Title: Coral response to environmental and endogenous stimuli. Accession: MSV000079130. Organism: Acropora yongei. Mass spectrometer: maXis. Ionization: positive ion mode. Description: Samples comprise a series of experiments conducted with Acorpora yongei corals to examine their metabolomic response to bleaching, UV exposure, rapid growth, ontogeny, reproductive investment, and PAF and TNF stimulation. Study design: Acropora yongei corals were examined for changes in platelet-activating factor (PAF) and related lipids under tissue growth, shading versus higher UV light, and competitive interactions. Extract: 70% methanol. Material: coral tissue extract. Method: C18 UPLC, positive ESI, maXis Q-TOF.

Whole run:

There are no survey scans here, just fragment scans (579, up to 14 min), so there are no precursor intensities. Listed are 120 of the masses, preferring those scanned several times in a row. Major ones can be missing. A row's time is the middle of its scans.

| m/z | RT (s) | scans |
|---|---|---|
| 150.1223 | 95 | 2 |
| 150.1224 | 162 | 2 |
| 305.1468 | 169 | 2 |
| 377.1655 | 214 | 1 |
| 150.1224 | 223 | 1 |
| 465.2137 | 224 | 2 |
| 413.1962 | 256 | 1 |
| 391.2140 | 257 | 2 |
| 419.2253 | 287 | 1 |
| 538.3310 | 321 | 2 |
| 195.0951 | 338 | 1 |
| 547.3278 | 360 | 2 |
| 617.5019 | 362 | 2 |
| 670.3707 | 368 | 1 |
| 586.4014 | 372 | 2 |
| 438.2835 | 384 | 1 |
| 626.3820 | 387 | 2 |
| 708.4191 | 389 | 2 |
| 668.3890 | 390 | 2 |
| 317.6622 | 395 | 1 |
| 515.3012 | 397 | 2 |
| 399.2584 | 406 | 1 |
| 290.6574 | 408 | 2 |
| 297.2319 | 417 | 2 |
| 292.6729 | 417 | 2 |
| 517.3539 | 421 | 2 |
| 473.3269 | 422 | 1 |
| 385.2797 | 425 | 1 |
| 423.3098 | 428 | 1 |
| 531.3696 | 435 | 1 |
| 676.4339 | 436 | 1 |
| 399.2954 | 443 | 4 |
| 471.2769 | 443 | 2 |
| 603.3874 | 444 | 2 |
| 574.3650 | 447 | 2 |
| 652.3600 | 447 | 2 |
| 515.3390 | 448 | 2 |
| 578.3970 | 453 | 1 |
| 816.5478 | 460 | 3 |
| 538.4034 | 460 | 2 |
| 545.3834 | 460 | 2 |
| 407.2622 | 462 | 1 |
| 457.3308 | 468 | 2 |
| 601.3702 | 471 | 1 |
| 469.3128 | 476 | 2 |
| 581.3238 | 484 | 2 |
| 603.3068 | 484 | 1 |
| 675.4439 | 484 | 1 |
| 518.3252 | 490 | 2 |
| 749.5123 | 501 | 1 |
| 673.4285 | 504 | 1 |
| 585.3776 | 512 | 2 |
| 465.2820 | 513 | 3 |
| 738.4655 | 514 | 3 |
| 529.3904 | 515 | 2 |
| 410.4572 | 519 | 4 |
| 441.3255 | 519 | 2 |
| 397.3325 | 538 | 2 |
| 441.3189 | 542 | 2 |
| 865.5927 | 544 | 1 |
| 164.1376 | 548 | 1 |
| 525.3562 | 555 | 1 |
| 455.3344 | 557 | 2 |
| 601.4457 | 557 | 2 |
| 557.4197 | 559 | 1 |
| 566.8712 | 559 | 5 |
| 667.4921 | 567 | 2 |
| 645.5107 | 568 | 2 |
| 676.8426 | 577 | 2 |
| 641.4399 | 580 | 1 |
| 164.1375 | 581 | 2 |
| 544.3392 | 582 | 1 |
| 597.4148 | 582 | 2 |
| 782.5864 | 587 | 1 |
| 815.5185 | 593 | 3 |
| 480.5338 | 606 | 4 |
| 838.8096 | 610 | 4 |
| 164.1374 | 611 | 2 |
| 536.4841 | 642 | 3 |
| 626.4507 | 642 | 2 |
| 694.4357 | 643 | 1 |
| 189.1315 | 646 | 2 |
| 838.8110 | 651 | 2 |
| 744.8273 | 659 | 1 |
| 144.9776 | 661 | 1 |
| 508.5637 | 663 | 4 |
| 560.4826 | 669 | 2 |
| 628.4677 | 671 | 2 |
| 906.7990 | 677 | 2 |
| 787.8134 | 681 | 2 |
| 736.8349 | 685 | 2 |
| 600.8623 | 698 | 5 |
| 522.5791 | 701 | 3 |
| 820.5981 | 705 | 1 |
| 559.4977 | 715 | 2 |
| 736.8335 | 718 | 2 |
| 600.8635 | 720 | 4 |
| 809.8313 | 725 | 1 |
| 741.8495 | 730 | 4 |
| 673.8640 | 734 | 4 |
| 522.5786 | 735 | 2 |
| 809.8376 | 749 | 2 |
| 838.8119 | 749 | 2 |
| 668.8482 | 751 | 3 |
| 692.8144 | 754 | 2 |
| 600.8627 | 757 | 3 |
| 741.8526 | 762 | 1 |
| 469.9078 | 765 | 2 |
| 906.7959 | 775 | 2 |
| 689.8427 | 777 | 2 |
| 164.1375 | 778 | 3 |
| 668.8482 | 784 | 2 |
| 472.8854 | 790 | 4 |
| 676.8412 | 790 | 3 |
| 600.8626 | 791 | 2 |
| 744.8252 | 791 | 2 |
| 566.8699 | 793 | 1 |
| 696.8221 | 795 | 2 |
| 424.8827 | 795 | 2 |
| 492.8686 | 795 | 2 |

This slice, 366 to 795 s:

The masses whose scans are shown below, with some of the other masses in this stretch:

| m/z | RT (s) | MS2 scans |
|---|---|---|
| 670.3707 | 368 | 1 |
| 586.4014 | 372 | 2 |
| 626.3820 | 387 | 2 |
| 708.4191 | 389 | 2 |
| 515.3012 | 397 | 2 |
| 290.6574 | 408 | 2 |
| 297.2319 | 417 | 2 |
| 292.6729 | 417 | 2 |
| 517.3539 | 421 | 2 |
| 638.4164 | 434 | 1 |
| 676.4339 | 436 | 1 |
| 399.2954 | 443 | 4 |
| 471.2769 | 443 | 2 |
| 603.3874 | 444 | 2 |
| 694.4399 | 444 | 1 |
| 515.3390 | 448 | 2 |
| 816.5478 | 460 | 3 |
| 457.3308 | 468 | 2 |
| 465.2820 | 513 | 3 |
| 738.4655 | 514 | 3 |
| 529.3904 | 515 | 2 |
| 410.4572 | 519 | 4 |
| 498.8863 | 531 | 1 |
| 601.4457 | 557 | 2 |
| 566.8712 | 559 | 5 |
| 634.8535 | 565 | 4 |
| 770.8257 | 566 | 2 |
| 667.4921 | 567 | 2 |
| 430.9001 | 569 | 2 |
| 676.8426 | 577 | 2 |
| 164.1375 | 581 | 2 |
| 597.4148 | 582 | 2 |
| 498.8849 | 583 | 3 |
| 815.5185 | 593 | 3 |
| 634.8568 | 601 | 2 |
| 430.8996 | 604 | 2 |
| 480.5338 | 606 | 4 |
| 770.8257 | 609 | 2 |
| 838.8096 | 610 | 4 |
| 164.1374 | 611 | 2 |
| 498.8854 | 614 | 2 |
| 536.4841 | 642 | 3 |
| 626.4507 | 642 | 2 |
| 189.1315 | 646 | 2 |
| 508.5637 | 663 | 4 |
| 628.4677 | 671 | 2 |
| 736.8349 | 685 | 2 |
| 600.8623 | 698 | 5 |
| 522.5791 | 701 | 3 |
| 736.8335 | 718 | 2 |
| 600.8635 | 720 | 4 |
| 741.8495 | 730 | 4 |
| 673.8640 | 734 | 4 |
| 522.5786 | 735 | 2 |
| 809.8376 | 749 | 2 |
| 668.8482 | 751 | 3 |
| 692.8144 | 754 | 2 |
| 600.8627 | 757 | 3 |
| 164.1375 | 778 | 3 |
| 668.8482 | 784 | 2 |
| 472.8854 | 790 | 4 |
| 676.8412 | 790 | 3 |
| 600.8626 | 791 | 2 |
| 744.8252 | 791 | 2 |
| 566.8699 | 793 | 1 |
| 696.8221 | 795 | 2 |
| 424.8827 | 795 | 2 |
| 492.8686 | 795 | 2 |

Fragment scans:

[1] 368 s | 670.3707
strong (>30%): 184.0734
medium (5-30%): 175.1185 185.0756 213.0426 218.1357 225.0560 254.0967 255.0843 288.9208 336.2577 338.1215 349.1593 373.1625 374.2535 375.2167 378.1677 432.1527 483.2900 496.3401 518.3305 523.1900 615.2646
Ion formula probably C34H57NO10P+. Estimated probability 0.51.
Peaks: 378.1677 C16H29NO7P+ | 374.2535 C19H36NO6+ | 255.0843 C12H15O6+ | 225.0560 C14H9O3+ | 184.0734 C5H15NO4P+

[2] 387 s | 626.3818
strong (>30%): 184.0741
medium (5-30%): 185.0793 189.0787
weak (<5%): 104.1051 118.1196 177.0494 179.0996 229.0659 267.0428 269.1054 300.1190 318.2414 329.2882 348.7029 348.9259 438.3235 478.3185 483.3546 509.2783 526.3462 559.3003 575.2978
Ion formula probably C33H57NO8P+. Estimated probability 0.60.
Peaks: 509.2783 C31H42O4P+

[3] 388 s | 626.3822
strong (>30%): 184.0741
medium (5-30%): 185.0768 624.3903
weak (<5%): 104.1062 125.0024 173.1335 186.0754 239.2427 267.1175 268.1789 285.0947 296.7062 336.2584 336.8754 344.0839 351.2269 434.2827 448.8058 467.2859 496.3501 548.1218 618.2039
Ion formula probably C33H57NO8P+.
Peaks: 186.0754 C8H12NO4+

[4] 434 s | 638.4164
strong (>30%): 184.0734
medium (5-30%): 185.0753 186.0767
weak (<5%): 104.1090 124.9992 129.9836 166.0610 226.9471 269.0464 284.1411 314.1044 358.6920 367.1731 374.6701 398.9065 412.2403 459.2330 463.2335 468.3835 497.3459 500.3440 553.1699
Ion formula probably C35H61NO7P+.

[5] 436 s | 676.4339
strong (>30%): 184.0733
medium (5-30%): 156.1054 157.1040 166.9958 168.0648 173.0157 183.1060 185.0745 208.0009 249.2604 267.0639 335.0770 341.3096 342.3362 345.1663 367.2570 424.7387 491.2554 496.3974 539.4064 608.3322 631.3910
Tentatively the lipid PC 30:6 (C38H64NO8P, [M+H-H2O]+). Estimated probability 0.58.
Peaks: 491.2554 C27H40O6P+ | 342.3362 C21H44NO2+ | 249.2604 C18H33+ | 184.0733 C5H15NO4P+ | 168.0648 C8H10NO3+

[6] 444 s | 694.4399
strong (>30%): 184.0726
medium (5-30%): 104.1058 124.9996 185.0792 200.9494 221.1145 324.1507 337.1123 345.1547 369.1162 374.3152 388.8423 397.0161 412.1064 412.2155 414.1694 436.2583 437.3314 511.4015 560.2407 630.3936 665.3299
Tentatively the lipid PC 30:6 (C38H64NO8P, [M+H]+). Estimated probability 0.62.
Peaks: 436.2583 C24H39NO4P+ | 414.1694 C19H29NO7P+ | 221.1145 C13H17O3+ | 185.0792 C9H13O4+ | 184.0726 C5H15NO4P+ | 124.9996 C2H6O4P+ | 104.1058 C5H14NO+

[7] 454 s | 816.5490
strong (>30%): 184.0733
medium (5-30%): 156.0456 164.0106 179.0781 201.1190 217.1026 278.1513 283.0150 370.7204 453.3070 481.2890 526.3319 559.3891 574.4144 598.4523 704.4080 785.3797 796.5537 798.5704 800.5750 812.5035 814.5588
Ion formula probably C47H79NO8P+.
Peaks: 559.3891 C34H56O4P+ | 283.0150 C15H8O4P+ | 217.1026 C17H13+ | 184.0733 C5H15NO4P+ | 164.0106 C4H7NO4P+ | 156.0456 C10H6NO+

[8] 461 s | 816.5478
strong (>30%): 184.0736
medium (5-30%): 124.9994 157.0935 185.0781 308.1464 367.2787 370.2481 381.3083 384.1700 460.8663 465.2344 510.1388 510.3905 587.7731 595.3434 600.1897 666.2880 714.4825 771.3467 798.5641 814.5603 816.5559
Ion formula probably C47H79NO8P+.
Peaks: 816.5559 C47H79NO8P+ precursor | 714.4825 C42H69NO6P+ | 595.3434 C32H52O8P+ | 381.3083 C20H46O4P+ | 370.2481 C20H37NO3P+ | 124.9994 C2H6O4P+

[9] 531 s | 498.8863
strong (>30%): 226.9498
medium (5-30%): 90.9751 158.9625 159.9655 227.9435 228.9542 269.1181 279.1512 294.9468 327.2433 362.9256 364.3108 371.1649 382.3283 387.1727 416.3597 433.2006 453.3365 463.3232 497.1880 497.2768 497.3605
Likely inorganic or metal-containing ion. This scan alone may not settle the call. Estimated probability 0.75.

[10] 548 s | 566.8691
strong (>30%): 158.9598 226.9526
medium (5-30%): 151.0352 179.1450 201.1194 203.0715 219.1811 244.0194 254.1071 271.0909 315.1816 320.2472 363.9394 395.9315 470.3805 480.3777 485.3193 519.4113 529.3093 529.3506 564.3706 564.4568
Likely inorganic or metal-containing ion. This scan alone may not settle the call. Estimated probability 0.73.

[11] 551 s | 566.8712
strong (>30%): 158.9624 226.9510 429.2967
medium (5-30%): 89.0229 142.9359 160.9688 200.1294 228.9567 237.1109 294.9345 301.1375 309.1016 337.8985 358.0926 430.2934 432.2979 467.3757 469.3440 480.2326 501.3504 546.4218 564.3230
Likely inorganic or metal-containing ion. This scan alone may not settle the call. Estimated probability 0.75.

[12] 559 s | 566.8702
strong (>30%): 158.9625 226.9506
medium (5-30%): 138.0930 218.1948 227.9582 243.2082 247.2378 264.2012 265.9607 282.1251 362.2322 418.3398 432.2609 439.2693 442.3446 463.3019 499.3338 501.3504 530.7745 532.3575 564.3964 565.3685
Likely inorganic or metal-containing ion. This scan alone may not settle the call. Estimated probability 0.75.

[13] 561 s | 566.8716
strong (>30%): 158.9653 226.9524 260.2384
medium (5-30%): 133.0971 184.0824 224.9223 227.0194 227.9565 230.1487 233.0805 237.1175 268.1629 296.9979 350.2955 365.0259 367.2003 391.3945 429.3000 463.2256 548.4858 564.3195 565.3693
Likely inorganic or metal-containing ion. This scan alone may not settle the call. Estimated probability 0.72.

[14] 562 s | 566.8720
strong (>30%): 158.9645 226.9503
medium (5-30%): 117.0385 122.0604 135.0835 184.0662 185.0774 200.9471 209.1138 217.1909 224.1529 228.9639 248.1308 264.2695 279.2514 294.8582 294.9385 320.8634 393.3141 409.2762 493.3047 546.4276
Likely inorganic or metal-containing ion. This scan alone may not settle the call. Estimated probability 0.78.

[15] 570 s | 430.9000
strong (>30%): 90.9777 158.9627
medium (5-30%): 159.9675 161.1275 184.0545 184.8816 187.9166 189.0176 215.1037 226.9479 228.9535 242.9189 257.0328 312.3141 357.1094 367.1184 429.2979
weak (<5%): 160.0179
Likely inorganic or metal-containing ion. This scan alone may not settle the call. Estimated probability 0.56.

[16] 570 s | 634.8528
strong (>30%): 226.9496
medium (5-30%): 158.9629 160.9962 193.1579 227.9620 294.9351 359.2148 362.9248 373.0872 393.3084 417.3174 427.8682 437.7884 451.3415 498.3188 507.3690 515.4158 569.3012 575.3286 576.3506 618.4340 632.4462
Likely inorganic or metal-containing ion. This scan alone may not settle the call. Estimated probability 0.72.

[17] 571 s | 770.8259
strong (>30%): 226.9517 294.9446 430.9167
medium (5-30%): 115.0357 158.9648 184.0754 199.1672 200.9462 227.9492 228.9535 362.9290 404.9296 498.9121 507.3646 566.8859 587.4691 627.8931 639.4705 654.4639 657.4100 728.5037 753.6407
Reads as salt cluster ion (C8H13O23S2Na10+). This scan alone may not settle the call. Estimated probability 0.78.

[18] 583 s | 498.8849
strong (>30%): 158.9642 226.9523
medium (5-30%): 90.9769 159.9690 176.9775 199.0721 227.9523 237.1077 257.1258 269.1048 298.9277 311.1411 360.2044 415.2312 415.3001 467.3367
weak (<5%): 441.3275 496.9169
Likely inorganic or metal-containing ion. Estimated probability 0.80.

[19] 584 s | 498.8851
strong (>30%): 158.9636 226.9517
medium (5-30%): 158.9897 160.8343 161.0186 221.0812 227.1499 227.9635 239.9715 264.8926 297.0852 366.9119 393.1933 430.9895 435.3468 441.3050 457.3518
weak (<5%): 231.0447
Likely inorganic or metal-containing ion. This scan alone may not settle the call. Estimated probability 0.78.

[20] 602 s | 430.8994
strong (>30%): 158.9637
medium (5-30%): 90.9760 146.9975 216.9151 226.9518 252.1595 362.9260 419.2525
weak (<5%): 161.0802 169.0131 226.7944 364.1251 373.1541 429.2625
Likely inorganic or metal-containing ion. Estimated probability 0.80.

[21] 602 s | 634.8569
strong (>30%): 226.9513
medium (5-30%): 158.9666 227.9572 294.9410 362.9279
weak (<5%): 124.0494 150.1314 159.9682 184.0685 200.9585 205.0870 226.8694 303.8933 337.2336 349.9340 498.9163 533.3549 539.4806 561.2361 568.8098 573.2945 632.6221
Likely inorganic or metal-containing ion. Estimated probability 0.80.

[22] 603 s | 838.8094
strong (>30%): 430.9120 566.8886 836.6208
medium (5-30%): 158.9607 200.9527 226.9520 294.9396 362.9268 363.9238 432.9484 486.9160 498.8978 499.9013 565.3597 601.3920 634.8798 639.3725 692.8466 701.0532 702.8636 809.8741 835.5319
Reads as salt cluster ion (C9H11N2O25Na11K+). This scan alone may not settle the call. Estimated probability 0.68.

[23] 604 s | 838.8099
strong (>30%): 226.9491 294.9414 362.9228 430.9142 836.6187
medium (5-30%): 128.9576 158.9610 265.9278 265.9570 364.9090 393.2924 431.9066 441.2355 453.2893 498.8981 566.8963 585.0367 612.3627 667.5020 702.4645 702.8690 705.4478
Reads as salt cluster ion (C9H11N2O25Na11K+). This scan alone may not settle the call. Estimated probability 0.69.

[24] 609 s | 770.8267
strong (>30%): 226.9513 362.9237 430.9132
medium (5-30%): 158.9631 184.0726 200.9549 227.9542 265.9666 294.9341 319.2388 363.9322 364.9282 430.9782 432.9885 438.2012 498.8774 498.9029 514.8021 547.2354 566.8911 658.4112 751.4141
Reads as salt cluster ion (C8H13O23S2Na10+). Estimated probability 0.84.

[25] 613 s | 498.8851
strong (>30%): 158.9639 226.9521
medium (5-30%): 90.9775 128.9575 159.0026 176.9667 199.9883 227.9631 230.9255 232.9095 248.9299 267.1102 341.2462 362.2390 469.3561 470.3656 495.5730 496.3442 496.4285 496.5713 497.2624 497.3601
Likely inorganic or metal-containing ion. Estimated probability 0.80.

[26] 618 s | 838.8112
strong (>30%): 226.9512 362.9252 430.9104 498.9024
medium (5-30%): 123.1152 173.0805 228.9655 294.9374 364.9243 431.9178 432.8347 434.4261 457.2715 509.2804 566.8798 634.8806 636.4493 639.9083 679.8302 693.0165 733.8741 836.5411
Reads as salt cluster ion (C9H11N2O25Na11K+). This scan alone may not settle the call. Estimated probability 0.67.

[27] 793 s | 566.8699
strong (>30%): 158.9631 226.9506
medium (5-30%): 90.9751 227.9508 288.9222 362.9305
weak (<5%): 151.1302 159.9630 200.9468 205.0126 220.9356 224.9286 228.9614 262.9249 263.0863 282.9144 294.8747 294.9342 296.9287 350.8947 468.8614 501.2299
Likely inorganic or metal-containing ion. Estimated probability 0.80.

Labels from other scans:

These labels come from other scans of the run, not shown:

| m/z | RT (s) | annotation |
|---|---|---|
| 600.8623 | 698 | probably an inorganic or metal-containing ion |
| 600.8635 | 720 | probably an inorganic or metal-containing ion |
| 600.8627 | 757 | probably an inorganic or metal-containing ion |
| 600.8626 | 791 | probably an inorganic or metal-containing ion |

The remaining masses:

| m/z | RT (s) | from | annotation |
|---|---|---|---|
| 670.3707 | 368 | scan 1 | tentatively C34H57NO10P+ |
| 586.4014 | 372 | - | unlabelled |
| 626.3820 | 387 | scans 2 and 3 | tentatively C33H57NO8P+ |
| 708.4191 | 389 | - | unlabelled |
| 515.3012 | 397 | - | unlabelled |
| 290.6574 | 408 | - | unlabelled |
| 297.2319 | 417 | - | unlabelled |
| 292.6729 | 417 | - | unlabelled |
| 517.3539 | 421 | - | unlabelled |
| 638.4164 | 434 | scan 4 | tentatively C35H61NO7P+ |
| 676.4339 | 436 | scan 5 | tentatively PC 30:6, C38H64NO8P [M+H-H2O]+ |
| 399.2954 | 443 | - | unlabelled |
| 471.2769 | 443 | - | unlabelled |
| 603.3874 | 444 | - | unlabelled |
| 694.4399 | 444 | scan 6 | tentatively PC 30:6, C38H64NO8P [M+H]+ |
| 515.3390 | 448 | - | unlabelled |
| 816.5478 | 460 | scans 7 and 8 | tentatively C47H79NO8P+ |
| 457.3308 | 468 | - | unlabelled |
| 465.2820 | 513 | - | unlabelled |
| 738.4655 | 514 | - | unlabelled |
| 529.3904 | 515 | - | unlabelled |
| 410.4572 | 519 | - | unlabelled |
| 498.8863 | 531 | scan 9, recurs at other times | probably an inorganic or metal-containing ion (perhaps background, or a peak's tail) |
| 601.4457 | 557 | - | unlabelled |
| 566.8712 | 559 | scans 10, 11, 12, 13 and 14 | probably an inorganic or metal-containing ion |
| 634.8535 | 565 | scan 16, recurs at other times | probably an inorganic or metal-containing ion (perhaps background, or a peak's tail) |
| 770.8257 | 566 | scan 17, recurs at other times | probably a salt cluster ion (perhaps background, or a peak's tail) |
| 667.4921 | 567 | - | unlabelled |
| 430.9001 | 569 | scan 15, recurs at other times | probably an inorganic or metal-containing ion (perhaps background, or a peak's tail) |
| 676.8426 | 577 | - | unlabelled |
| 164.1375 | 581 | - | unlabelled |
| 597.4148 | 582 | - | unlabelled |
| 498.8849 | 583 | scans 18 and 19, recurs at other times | probably an inorganic or metal-containing ion (perhaps background, or a peak's tail) |
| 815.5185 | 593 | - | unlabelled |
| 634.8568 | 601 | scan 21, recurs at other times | probably an inorganic or metal-containing ion (perhaps background, or a peak's tail) |
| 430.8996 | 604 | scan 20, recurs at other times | probably an inorganic or metal-containing ion (perhaps background, or a peak's tail) |
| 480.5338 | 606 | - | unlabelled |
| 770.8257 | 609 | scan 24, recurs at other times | probably a salt cluster ion (perhaps background, or a peak's tail) |
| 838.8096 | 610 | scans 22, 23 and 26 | probably a salt cluster ion |
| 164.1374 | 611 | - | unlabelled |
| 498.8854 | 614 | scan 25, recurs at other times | probably an inorganic or metal-containing ion (perhaps background, or a peak's tail) |
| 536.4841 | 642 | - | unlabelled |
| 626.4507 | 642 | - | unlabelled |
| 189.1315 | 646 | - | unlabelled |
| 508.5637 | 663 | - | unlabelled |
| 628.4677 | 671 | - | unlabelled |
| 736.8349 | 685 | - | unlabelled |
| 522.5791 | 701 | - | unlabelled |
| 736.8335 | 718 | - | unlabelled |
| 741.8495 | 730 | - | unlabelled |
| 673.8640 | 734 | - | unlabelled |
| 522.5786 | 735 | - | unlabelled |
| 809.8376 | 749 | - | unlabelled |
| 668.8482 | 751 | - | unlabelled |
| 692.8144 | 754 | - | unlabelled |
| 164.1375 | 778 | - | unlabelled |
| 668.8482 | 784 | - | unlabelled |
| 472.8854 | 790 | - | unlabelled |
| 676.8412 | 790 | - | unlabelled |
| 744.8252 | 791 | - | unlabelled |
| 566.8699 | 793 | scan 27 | probably an inorganic or metal-containing ion |
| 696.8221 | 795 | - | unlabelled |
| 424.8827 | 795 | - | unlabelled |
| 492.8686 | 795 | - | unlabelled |